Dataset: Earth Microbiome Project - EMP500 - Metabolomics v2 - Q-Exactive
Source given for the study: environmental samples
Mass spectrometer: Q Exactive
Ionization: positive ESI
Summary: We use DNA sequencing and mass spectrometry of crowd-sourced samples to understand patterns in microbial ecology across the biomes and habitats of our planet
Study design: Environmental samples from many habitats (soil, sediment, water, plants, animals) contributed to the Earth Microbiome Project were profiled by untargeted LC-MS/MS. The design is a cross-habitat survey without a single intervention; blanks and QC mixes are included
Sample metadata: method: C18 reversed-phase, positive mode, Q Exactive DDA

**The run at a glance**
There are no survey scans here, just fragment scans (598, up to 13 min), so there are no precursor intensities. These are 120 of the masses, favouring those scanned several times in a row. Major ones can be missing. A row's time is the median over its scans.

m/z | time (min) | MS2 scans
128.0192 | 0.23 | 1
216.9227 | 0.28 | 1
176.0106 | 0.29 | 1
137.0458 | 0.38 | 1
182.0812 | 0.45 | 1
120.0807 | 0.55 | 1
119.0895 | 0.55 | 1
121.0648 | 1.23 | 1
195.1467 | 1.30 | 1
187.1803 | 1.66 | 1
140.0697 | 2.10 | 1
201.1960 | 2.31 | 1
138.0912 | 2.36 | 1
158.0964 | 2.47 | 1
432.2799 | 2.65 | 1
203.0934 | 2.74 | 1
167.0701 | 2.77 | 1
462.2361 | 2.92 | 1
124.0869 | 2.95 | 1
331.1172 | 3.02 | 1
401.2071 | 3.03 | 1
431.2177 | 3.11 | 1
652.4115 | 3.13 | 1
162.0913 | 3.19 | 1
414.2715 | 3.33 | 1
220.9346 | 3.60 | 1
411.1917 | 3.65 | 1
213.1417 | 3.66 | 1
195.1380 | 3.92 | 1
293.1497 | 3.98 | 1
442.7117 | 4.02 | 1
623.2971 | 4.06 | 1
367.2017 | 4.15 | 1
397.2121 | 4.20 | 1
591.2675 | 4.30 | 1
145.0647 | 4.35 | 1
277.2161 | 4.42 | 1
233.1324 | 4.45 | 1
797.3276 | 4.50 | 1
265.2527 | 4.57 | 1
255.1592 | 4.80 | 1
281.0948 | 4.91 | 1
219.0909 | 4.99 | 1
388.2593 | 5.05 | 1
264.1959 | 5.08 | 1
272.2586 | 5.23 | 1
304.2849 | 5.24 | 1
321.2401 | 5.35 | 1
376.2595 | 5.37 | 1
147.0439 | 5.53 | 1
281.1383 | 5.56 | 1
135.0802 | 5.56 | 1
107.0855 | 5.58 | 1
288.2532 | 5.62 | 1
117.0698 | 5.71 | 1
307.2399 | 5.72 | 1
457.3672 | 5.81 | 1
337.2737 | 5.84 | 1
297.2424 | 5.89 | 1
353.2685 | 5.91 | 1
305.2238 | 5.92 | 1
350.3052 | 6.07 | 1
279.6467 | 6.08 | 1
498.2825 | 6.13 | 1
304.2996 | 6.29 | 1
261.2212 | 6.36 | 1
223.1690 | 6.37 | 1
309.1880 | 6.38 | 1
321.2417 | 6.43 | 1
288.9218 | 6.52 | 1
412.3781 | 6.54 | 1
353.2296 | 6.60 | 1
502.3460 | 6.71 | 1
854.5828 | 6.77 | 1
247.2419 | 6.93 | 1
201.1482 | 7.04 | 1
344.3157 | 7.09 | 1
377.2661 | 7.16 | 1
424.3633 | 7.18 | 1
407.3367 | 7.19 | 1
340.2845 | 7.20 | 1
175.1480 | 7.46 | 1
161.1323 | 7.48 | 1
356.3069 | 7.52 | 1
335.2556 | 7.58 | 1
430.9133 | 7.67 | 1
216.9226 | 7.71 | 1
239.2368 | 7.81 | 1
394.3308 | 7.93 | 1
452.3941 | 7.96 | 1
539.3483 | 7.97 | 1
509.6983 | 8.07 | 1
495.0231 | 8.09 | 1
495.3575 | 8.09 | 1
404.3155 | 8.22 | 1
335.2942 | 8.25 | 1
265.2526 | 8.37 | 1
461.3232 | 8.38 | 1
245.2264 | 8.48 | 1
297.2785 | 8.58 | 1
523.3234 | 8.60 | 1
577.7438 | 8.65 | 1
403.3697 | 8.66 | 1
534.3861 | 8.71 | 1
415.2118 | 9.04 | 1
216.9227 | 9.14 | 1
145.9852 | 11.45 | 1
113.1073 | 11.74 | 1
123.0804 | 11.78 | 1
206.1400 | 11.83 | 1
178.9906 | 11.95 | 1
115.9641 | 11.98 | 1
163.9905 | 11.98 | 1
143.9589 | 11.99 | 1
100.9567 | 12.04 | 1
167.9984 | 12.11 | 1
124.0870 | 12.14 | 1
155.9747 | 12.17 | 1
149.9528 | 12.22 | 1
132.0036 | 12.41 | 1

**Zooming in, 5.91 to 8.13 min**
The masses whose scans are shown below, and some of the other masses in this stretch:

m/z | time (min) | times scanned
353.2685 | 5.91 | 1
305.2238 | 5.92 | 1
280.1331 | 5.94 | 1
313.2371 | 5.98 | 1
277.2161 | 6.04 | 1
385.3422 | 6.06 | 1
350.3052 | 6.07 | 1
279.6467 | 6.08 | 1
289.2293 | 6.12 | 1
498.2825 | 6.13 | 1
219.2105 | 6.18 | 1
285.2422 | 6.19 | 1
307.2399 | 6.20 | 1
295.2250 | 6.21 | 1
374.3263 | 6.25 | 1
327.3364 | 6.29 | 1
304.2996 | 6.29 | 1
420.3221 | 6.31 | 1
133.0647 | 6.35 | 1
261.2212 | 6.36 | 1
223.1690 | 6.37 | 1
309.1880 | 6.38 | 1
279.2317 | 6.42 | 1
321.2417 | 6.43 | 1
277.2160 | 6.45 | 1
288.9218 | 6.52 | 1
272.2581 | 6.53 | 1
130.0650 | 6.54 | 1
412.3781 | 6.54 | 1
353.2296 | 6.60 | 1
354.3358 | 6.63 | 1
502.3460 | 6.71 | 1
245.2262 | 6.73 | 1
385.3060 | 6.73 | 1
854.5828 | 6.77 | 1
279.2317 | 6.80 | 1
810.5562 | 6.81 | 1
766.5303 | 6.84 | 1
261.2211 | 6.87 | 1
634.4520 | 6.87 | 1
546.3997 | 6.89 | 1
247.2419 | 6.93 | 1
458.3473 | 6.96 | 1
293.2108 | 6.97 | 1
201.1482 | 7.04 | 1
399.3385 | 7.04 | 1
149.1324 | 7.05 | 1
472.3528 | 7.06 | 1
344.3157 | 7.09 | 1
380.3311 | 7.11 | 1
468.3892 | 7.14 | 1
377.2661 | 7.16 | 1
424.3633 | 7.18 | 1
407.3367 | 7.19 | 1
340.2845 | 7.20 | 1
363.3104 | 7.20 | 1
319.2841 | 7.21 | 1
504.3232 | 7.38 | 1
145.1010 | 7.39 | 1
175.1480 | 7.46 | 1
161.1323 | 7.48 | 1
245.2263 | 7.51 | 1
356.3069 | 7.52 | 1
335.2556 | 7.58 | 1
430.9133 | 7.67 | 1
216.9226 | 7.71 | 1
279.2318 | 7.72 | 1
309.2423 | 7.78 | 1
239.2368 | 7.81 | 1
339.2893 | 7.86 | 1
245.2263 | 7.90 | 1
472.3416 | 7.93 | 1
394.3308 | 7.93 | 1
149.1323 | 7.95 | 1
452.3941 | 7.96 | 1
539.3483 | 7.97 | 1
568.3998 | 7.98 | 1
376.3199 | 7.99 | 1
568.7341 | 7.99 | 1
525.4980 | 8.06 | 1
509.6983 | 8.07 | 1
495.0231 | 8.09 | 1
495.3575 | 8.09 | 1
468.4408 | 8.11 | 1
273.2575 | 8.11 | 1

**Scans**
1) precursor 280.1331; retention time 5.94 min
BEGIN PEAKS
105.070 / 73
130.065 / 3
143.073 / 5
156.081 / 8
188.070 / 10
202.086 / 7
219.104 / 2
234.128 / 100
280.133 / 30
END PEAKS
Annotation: C18H18NO2+; most likely C18H17NO2 as [M+H]+. No structure assigned.
Annotated peaks: 105.070 = C8H9+; 156.081 = C11H10N+; 188.070 = C11H10NO2+; 202.086 = C12H12NO2+; 234.128 = C17H16N+; 280.133 = C18H18NO2+ precursor

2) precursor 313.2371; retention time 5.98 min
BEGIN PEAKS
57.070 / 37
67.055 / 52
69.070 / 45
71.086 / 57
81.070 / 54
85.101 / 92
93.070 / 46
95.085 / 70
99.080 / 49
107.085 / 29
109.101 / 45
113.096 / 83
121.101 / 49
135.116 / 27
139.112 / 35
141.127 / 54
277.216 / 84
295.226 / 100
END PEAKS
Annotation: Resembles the [M+H-H2O]+ spectrum of FA 18:1;O2 (m/z 297.2424); the precursor differs by +O. Ion formula C18H33O4+. Probably an extra oxygen (hydroxylated or oxidized form); the site is not known. The scaffold is a hypothesis.
Annotated peaks: 57.070 = C4H9+; 67.055 = C5H7+; 69.070 = C5H9+; 71.086 = C5H11+; 81.070 = C6H9+; 85.101 = C6H13+; 93.070 = C7H9+; 95.085 = C7H11+; 99.080 = C6H11O+; 107.085 = C8H11+; 109.101 = C8H13+; 113.096 = C7H13O+; 121.101 = C9H13+; 135.116 = C10H15+; 139.112 = C9H15O+; 277.216 = C18H29O2+; 295.226 = C18H31O3+

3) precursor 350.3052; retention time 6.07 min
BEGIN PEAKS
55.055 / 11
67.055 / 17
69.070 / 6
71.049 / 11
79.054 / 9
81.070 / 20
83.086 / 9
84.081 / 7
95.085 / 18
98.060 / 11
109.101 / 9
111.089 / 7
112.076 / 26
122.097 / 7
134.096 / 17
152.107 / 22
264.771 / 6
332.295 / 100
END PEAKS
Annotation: The ion is C22H40NO2+.
Annotated peaks: 55.055 = C4H7+; 67.055 = C5H7+; 69.070 = C5H9+; 71.049 = C4H7O+; 79.054 = C6H7+; 81.070 = C6H9+; 83.086 = C6H11+; 84.081 = C5H10N+; 95.085 = C7H11+; 98.060 = C5H8NO+; 109.101 = C8H13+; 112.076 = C6H10NO+; 122.097 = C8H12N+; 134.096 = C9H12N+; 152.107 = C9H14NO+; 332.295 = C22H38NO+

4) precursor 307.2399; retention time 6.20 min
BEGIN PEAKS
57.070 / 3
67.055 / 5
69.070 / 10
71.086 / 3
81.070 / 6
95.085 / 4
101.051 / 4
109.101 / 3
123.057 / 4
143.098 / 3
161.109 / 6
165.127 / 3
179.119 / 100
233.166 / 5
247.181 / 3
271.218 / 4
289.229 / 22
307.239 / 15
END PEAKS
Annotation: Neutral losses: H2O to 289.229. By mass alone: 81.070 C6H9+, 69.070 C5H9+, 67.055 C5H7+. Tentative formulas, best first: C16H36O3P+ 0.10. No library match.

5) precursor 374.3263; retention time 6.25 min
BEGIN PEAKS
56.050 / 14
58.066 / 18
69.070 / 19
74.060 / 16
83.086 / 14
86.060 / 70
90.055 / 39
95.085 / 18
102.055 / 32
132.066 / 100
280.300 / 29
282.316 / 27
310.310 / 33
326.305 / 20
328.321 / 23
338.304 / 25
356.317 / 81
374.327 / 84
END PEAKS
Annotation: C21H44NO4+; most likely C21H43NO4 as [M+H]+. No structure assigned. Class: Carboxylic acids and derivatives.
Annotated peaks: 56.050 = C3H6N+; 58.066 = C3H8N+; 69.070 = C5H9+; 74.060 = C3H8NO+; 83.086 = C6H11+; 86.060 = C4H8NO+; 90.055 = C3H8NO2+; 95.085 = C7H11+; 102.055 = C4H8NO2+; 132.066 = C5H10NO3+; 280.300 = C19H38N+; 282.316 = C19H40N+; 310.310 = C20H40NO+; 326.305 = C20H40NO2+; 328.321 = C20H42NO2+; 356.317 = C21H42NO3+; 374.327 = C21H44NO4+ precursor
Ranked candidates for C21H43NO4 [M+H]+: CCCCCCCCCCCCCCCC(O)C(CO)NC(C)C(=O)O (in silico) 20%; not listed 80%

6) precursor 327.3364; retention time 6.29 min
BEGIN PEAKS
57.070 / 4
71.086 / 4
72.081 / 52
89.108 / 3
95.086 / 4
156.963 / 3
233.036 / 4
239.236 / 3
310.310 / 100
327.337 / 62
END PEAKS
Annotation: Neutral formula C20H42N2O ([M+H]+); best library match palmitoylputrescine, SMILES CCCCCCCCCCCCCCCC(=O)NCCCCN. The spectrum does not place double bonds or branches.
Annotated peaks: 71.086 = C5H11+; 72.081 = C4H10N+; 89.108 = C4H13N2+; 95.086 = C7H11+; 239.236 = C16H31O+; 310.310 = C20H40NO+; 327.337 = C20H43N2O+ precursor

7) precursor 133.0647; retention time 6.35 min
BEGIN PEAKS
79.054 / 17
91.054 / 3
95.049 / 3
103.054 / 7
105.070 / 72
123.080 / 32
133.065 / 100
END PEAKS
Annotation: The ion is C9H9O+.
Annotated peaks: 79.054 = C6H7+; 95.049 = C6H7O+; 103.054 = C8H7+; 105.070 = C8H9+; 133.065 = C9H9O+ precursor

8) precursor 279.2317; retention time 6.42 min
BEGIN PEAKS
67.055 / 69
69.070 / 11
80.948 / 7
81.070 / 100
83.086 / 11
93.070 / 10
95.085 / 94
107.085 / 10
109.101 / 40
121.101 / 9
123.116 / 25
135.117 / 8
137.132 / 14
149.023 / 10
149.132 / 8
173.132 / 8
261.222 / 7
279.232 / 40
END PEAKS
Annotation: The ion is C18H31O2+. Class: Fatty Acyls.
Annotated peaks: 67.055 = C5H7+; 69.070 = C5H9+; 81.070 = C6H9+; 83.086 = C6H11+; 93.070 = C7H9+; 95.085 = C7H11+; 107.085 = C8H11+; 109.101 = C8H13+; 121.101 = C9H13+; 123.116 = C9H15+; 135.117 = C10H15+; 137.132 = C10H17+; 149.132 = C11H17+; 261.222 = C18H29O+; 279.232 = C18H31O2+ precursor

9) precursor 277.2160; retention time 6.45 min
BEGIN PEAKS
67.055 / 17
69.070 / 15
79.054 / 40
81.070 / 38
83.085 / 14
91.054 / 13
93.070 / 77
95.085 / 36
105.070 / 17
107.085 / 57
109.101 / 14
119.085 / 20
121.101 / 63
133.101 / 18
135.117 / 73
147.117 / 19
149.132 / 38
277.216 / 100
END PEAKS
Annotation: The ion is C18H29O2+.
Annotated peaks: 67.055 = C5H7+; 69.070 = C5H9+; 79.054 = C6H7+; 81.070 = C6H9+; 83.085 = C6H11+; 91.054 = C7H7+; 93.070 = C7H9+; 95.085 = C7H11+; 105.070 = C8H9+; 107.085 = C8H11+; 109.101 = C8H13+; 119.085 = C9H11+; 121.101 = C9H13+; 133.101 = C10H13+; 135.117 = C10H15+; 147.117 = C11H15+; 149.132 = C11H17+; 277.216 = C18H29O2+ precursor

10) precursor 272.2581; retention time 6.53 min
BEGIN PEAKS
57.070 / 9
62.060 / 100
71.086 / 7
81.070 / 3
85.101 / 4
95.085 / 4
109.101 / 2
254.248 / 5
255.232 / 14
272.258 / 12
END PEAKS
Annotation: Putatively Myristoyl Ethanolamide (C16H33NO2, [M+H]+): CCCCCCCCCCCCCC(=O)NCCO Branching and double-bond position are not determined by this spectrum. Compound class: Organic nitrogen compounds > Organonitrogen compounds.
Annotated peaks: 57.070 = C4H9+; 62.060 = C2H8NO+; 71.086 = C5H11+; 81.070 = C6H9+; 85.101 = C6H13+; 95.085 = C7H11+; 254.248 = C16H32NO+; 272.258 = C16H34NO2+ precursor

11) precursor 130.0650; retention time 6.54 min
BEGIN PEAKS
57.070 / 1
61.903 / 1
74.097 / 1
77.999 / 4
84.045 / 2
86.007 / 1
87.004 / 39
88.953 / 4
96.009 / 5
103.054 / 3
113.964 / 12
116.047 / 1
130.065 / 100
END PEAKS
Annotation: Ion formula probably C9H8N+. This spectrum alone may not be enough to confirm it.

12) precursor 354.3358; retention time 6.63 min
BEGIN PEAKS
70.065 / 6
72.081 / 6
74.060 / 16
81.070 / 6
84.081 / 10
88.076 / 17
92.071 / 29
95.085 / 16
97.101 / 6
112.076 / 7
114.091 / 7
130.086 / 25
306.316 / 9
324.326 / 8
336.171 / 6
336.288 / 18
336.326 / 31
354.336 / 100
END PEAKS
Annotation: C22H44NO2+ fits the precursor's mass; [M+H]+ of C22H43NO2. Structure not assigned.
Annotated peaks: 70.065 = C4H8N+; 72.081 = C4H10N+; 74.060 = C3H8NO+; 81.070 = C6H9+; 84.081 = C5H10N+; 88.076 = C4H10NO+; 92.071 = C3H10NO2+; 95.085 = C7H11+; 97.101 = C7H13+; 112.076 = C6H10NO+; 114.091 = C6H12NO+; 130.086 = C6H12NO2+; 306.316 = C21H40N+; 324.326 = C21H42NO+; 336.326 = C22H42NO+; 354.336 = C22H44NO2+ precursor

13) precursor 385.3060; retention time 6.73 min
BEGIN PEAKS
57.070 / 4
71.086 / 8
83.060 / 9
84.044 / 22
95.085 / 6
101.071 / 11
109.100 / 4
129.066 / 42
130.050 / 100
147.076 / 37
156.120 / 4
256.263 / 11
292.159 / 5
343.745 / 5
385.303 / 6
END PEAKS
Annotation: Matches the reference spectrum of Gln-C16:0. Formula C21H40N2O4, ion [M+H]+, structure CCCCCCCCCCCCCCCC(=O)NC(CCC(N)=O)C(=O)O. Chain isomers are possible.
Annotated peaks: 83.060 = C4H7N2+; 84.044 = C4H6NO+; 95.085 = C7H11+; 101.071 = C4H9N2O+; 109.100 = C8H13+; 129.066 = C5H9N2O2+; 130.050 = C5H8NO3+; 147.076 = C5H11N2O3+; 256.263 = C16H34NO+; 385.303 = C21H41N2O4+ precursor

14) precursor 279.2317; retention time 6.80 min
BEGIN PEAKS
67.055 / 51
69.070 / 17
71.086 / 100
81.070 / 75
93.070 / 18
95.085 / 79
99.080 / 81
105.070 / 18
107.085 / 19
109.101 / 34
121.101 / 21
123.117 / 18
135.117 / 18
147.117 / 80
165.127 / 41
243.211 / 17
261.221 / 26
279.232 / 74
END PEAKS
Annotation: The ion is C18H31O2+. Class: Fatty Acyls.
Annotated peaks: 67.055 = C5H7+; 69.070 = C5H9+; 71.086 = C5H11+; 81.070 = C6H9+; 93.070 = C7H9+; 95.085 = C7H11+; 99.080 = C6H11O+; 105.070 = C8H9+; 107.085 = C8H11+; 109.101 = C8H13+; 121.101 = C9H13+; 123.117 = C9H15+; 135.117 = C10H15+; 147.117 = C11H15+; 165.127 = C11H17O+; 243.211 = C18H27+; 261.221 = C18H29O+; 279.232 = C18H31O2+ precursor

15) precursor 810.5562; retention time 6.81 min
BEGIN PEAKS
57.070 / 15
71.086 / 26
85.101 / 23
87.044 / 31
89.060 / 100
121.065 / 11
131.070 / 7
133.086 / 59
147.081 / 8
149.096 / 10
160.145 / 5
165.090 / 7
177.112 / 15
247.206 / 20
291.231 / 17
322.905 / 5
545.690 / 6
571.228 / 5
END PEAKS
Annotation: C41H80NO14+; most likely C41H76O14 as [M+NH4]+. No structure assigned. Class: Phenol ethers.
Annotated peaks: 57.070 = C4H9+; 71.086 = C5H11+; 85.101 = C6H13+; 87.044 = C4H7O2+; 89.060 = C4H9O2+; 121.065 = C8H9O+; 131.070 = C6H11O3+; 133.086 = C6H13O3+; 147.081 = C10H11O+; 149.096 = C10H13O+; 165.090 = C10H13O2+; 177.112 = C8H17O4+; 247.206 = C17H27O+; 291.231 = C19H31O2+
Ranked candidates for C41H76O14 [M+NH4]+: CCCCCCCCCc1ccc(OCCOCCOCCOCCOCCOCCOCCOCCOCCOCCOCCOCCOCCO)cc1 46%; CCCCCCC(C)(C)c1ccc(OCCOCCOCCOCCOCCOCCOCCOCCOCCOCCOCCOCCOCCO)cc1 7%; CCC(C)CCC(CC)c1ccc(OCCOCCOCCOCCOCCOCCOCCOCCOCCOCCOCCOCCOCCO)cc1 5%; CCCCCC(C)(CC)c1ccc(OCCOCCOCCOCCOCCOCCOCCOCCOCCOCCOCCOCCOCCO)cc1 4%; not listed 38%

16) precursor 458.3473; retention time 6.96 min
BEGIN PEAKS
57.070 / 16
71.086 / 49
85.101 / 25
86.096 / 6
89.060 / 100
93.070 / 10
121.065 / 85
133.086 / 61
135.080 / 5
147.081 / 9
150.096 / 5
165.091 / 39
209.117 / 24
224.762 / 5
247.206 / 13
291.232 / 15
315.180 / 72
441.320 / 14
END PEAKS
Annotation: The ion is C25H48NO6+. Class: Benzene and substituted derivatives.
Annotated peaks: 57.070 = C4H9+; 71.086 = C5H11+; 85.101 = C6H13+; 93.070 = C7H9+; 121.065 = C8H9O+; 135.080 = C9H11O+; 147.081 = C10H11O+; 165.091 = C10H13O2+; 209.117 = C12H17O3+; 247.206 = C17H27O+; 315.180 = C16H27O6+; 441.320 = C25H45O6+

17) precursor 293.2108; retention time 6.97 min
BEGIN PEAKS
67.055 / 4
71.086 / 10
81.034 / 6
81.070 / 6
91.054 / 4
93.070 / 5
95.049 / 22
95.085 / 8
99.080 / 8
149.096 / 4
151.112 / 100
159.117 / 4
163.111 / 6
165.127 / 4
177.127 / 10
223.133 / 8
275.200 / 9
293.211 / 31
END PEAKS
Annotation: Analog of FA 18:3;O; mass difference -2.0157, -H2. Ion C18H29O3+, neutral C18H28O3. Treat the relationship as a lead only.
Annotated peaks: 67.055 = C5H7+; 71.086 = C5H11+; 81.034 = C5H5O+; 81.070 = C6H9+; 91.054 = C7H7+; 93.070 = C7H9+; 95.049 = C6H7O+; 95.085 = C7H11+; 99.080 = C6H11O+; 149.096 = C10H13O+; 151.112 = C10H15O+; 159.117 = C12H15+; 163.111 = C11H15O+; 165.127 = C11H17O+; 177.127 = C12H17O+; 275.200 = C18H27O2+; 293.211 = C18H29O3+ precursor

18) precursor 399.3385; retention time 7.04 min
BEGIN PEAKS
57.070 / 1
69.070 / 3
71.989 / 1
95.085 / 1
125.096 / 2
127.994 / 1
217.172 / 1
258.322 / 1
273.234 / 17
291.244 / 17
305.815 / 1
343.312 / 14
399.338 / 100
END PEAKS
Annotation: By mass alone: 125.096 C8H13O+, 95.085 C7H11+, 69.070 C5H9+. Tentative formulas, best first: C24H48O2P+ 0.22. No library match.

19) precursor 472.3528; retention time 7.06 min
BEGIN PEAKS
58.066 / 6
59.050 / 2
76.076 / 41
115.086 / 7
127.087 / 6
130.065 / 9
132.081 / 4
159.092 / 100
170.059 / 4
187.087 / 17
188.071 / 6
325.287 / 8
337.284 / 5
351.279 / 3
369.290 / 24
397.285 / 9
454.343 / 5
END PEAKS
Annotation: C28H46N3O3+; most likely C28H45N3O3 as [M+H]+. No structure assigned.
Annotated peaks: 58.066 = C3H8N+; 76.076 = C3H10NO+; 115.086 = C5H11N2O+; 127.087 = C6H11N2O+; 130.065 = C9H8N+; 132.081 = C9H10N+; 159.092 = C10H11N2+; 170.059 = C11H8NO+; 187.087 = C11H11N2O+; 188.071 = C11H10NO2+; 337.284 = C20H37N2O2+; 369.290 = C24H37N2O+; 397.285 = C25H37N2O2+; 454.343 = C28H44N3O2+

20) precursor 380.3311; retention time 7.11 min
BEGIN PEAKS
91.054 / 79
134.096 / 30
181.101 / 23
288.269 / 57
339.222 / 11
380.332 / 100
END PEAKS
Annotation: The ion is C27H42N+.
Annotated peaks: 91.054 = C7H7+; 134.096 = C9H12N+; 181.101 = C14H13+; 288.269 = C20H34N+; 380.332 = C27H42N+ precursor

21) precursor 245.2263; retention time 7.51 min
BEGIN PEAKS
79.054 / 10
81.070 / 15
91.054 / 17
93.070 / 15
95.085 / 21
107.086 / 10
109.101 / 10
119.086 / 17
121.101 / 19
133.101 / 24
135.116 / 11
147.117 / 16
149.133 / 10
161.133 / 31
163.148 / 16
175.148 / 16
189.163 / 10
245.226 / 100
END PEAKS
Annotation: The ion is C18H29+.
Annotated peaks: 79.054 = C6H7+; 81.070 = C6H9+; 91.054 = C7H7+; 93.070 = C7H9+; 95.085 = C7H11+; 107.086 = C8H11+; 109.101 = C8H13+; 119.086 = C9H11+; 121.101 = C9H13+; 133.101 = C10H13+; 135.116 = C10H15+; 147.117 = C11H15+; 149.133 = C11H17+; 161.133 = C12H17+; 163.148 = C12H19+; 175.148 = C13H19+; 189.163 = C14H21+; 245.226 = C18H29+ precursor

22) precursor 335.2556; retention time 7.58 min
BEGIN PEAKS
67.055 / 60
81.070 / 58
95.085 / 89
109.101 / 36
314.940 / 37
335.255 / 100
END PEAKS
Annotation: The ion is C19H36NaO3+. Another ion of the same compound would help confirm this.
Annotated peaks: 67.055 = C5H7+; 81.070 = C6H9+; 95.085 = C7H11+; 109.101 = C8H13+; 335.255 = C19H36NaO3+ precursor

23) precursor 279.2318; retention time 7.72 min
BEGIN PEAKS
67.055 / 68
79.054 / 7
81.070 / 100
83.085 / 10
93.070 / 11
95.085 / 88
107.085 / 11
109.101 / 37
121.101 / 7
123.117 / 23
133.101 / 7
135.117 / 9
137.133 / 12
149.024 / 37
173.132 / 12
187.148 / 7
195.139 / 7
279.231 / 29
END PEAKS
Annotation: The ion is C18H31O2+.
Annotated peaks: 67.055 = C5H7+; 79.054 = C6H7+; 81.070 = C6H9+; 83.085 = C6H11+; 93.070 = C7H9+; 95.085 = C7H11+; 107.085 = C8H11+; 109.101 = C8H13+; 121.101 = C9H13+; 123.117 = C9H15+; 133.101 = C10H13+; 135.117 = C10H15+; 137.133 = C10H17+; 279.231 = C18H31O2+ precursor

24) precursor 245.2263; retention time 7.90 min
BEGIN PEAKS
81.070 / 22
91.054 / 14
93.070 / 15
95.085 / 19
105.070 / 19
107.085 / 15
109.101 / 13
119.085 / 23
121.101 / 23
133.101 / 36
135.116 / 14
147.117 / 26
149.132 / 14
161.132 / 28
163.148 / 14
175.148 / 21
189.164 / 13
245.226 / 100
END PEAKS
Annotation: The ion is C18H29+.
Annotated peaks: 81.070 = C6H9+; 91.054 = C7H7+; 93.070 = C7H9+; 95.085 = C7H11+; 105.070 = C8H9+; 107.085 = C8H11+; 109.101 = C8H13+; 119.085 = C9H11+; 121.101 = C9H13+; 133.101 = C10H13+; 135.116 = C10H15+; 147.117 = C11H15+; 149.132 = C11H17+; 161.132 = C12H17+; 163.148 = C12H19+; 175.148 = C13H19+; 189.164 = C14H21+; 245.226 = C18H29+ precursor

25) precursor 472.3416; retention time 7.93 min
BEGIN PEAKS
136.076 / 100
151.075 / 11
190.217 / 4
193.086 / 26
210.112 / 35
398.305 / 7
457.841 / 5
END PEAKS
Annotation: The ion is C29H46NO4+. Class: Carboxylic acids and derivatives.
Annotated peaks: 136.076 = C8H10NO+; 151.075 = C9H11O2+; 193.086 = C11H13O3+; 210.112 = C11H16NO3+; 398.305 = C26H40NO2+

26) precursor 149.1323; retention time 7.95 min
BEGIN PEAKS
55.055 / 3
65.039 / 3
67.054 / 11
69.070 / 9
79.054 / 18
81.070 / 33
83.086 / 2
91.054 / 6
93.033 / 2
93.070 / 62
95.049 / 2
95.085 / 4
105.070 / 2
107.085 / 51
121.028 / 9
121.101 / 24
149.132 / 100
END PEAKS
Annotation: The ion is C11H17+.
Annotated peaks: 55.055 = C4H7+; 65.039 = C5H5+; 67.054 = C5H7+; 69.070 = C5H9+; 79.054 = C6H7+; 81.070 = C6H9+; 91.054 = C7H7+; 93.070 = C7H9+; 95.085 = C7H11+; 107.085 = C8H11+; 121.101 = C9H13+; 149.132 = C11H17+ precursor

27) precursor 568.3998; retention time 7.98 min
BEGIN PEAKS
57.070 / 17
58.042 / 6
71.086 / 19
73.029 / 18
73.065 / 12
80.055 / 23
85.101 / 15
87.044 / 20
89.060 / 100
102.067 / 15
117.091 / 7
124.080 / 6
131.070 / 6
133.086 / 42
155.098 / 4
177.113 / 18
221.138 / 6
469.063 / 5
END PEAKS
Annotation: By mass alone: 133.086 C6H13O3+, 131.070 C6H11O3+, 117.091 C6H13O2+, 89.060 C4H9O2+, 87.044 C4H7O2+, 85.101 C6H13+, 73.065 C4H9O+, 73.029 C3H5O2+, 71.086 C5H11+. Commonly read as 133.086 (polyethylene glycol unit), 89.060 (polyethylene glycol unit), though other structures fit. No formula scored well. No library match.

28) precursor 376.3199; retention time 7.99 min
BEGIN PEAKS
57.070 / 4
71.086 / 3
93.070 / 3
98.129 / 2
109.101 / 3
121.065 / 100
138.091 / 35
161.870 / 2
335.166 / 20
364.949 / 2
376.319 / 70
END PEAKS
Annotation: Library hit: CCCCCCCCCCCCCCCC(=O)NCCc1ccc(O)cc1; C24H41NO2; [M+H]+. Chain isomers are possible.
Annotated peaks: 57.070 = C4H9+; 71.086 = C5H11+; 121.065 = C8H9O+; 138.091 = C8H12NO+; 376.319 = C24H42NO2+ precursor

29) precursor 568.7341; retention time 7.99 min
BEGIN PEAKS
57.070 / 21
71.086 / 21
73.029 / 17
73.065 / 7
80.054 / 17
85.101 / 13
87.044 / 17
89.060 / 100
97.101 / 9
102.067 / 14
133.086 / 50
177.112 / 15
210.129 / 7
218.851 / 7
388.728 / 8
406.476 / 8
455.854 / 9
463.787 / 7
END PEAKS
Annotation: By mass alone: 133.086 C6H13O3+, 97.101 C7H13+, 89.060 C4H9O2+, 87.044 C4H7O2+, 85.101 C6H13+, 73.065 C4H9O+, 73.029 C3H5O2+, 71.086 C5H11+. Commonly read as 133.086 (polyethylene glycol unit), 89.060 (polyethylene glycol unit), though other structures fit. No formula scored well. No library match.

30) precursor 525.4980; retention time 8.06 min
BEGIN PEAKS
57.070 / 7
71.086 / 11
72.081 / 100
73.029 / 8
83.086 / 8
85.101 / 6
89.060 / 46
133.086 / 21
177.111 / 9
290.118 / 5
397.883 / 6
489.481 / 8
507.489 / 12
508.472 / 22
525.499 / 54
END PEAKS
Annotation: Ion formula probably C32H65N2O3+.
Annotated peaks: 57.070 = C4H9+; 71.086 = C5H11+; 72.081 = C4H10N+; 73.029 = C3H5O2+; 83.086 = C6H11+; 85.101 = C6H13+; 507.489 = C32H63N2O2+; 508.472 = C32H62NO3+; 525.499 = C32H65N2O3+ precursor

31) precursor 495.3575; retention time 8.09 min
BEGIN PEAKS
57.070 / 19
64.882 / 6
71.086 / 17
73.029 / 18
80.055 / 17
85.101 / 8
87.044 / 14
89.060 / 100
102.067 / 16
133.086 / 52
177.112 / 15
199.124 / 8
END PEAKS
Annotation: By mass alone: 133.086 C6H13O3+, 89.060 C4H9O2+, 87.044 C4H7O2+, 85.101 C6H13+, 73.029 C3H5O2+, 71.086 C5H11+, 57.070 C4H9+. Commonly read as 133.086 (polyethylene glycol unit), 89.060 (polyethylene glycol unit), though other structures fit. No formula scored well. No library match.

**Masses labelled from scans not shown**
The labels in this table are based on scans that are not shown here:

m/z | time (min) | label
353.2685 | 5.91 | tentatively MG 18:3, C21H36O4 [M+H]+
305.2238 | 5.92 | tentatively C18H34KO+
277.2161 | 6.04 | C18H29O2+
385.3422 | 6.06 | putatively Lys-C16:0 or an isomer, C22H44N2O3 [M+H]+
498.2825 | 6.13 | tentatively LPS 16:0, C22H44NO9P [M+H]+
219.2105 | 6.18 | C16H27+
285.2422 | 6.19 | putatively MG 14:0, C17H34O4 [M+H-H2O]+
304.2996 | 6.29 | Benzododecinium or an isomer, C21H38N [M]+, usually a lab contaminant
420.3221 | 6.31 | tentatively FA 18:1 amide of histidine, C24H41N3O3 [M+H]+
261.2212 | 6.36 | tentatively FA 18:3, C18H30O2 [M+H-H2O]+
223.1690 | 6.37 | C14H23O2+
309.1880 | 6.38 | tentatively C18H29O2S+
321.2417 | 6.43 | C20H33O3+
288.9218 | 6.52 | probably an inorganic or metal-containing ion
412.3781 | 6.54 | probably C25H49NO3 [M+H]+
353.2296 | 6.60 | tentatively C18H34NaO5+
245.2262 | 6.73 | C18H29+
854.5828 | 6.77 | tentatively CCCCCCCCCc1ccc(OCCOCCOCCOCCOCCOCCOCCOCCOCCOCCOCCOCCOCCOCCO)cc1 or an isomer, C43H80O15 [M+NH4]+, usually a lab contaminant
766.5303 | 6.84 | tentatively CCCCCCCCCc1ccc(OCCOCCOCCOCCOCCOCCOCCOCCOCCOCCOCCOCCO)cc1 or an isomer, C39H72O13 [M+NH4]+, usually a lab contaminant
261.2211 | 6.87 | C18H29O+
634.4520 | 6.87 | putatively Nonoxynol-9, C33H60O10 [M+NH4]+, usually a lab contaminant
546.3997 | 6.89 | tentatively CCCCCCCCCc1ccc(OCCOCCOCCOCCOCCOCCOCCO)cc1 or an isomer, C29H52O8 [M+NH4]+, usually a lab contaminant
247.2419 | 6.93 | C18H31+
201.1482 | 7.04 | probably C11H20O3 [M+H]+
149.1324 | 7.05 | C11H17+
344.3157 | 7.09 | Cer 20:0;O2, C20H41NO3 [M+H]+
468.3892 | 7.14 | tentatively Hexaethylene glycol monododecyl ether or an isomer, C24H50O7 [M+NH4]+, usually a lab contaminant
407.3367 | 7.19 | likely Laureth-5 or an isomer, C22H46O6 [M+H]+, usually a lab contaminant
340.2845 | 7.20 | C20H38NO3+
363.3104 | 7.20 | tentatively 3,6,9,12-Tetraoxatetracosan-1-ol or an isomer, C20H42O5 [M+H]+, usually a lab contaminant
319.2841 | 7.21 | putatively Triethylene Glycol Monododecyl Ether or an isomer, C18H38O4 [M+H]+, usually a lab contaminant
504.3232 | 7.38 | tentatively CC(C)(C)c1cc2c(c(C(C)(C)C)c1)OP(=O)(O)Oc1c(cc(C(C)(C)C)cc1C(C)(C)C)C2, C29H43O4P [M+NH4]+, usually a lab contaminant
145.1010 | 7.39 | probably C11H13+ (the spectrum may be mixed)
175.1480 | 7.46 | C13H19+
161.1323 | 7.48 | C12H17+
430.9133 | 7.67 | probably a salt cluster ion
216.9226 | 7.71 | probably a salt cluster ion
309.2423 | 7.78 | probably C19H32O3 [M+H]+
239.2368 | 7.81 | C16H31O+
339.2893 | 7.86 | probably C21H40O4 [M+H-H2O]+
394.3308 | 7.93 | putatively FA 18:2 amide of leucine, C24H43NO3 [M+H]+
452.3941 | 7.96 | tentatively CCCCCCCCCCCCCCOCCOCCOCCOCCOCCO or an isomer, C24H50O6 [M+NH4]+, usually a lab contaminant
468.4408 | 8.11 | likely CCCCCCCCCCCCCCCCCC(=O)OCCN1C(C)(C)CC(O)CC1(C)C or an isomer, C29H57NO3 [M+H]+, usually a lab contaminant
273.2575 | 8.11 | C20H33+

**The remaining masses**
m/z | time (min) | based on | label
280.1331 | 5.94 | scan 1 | probably C18H17NO2 [M+H]+
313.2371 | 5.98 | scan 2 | C18H33O4+
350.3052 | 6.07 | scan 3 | C22H40NO2+
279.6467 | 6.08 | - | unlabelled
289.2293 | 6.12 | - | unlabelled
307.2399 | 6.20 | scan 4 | unlabelled
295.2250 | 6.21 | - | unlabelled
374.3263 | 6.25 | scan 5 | probably C21H43NO4 [M+H]+
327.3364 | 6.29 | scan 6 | putatively palmitoylputrescine or an isomer, C20H42N2O [M+H]+
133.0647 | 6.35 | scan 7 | C9H9O+
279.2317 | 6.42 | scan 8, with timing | probably [M+H]+ of the molecule that gives 261.2212 (tentatively FA 18:3)
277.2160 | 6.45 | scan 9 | C18H29O2+
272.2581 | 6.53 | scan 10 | putatively Myristoyl Ethanolamide or an isomer, C16H33NO2 [M+H]+
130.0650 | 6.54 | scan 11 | tentatively C9H8N+
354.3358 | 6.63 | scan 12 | probably C22H43NO2 [M+H]+
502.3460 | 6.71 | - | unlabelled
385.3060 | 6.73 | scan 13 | putatively Gln-C16:0 or an isomer, C21H40N2O4 [M+H]+
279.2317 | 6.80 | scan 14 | C18H31O2+
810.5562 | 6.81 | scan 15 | probably C41H76O14 [M+NH4]+, in a PEG-type series, so probably a contaminant
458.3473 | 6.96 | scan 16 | C25H48NO6+, in a PEG-type series, so probably a contaminant
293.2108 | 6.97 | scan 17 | C18H29O3+
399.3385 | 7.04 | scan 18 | unlabelled
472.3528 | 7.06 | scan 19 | probably C28H45N3O3 [M+H]+
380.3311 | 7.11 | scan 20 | C27H42N+
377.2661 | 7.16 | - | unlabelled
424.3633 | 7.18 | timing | probably [M+NH4]+ of the molecule that gives 407.3367 (likely Laureth-5 or an isomer), usually a lab contaminant
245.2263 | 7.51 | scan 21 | C18H29+
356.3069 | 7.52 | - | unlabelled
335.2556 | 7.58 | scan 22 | probably C19H36NaO3+
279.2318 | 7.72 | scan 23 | C18H31O2+
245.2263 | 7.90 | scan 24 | C18H29+
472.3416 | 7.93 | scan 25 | C29H46NO4+
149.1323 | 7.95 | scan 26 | C11H17+
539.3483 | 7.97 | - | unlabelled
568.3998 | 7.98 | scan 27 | unlabelled
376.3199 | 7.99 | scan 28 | putatively CCCCCCCCCCCCCCCC(=O)NCCc1ccc(O)cc1 or an isomer, C24H41NO2 [M+H]+
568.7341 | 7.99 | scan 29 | unlabelled
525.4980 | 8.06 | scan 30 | tentatively C32H65N2O3+
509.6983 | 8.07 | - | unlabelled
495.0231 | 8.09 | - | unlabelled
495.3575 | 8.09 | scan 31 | unlabelled

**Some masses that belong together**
- At 6.36 min, 2 masses probably come from one molecule, tentatively FA 18:3 (C18H30O2): 261.2212 [M+H-H2O]+ and 279.2317 [M+H]+.
- At 7.19 min, 2 masses probably come from one molecule, likely Laureth-5 or an isomer (C22H46O6), usually a lab contaminant: 407.3367 [M+H]+ and 424.3633 [M+NH4]+.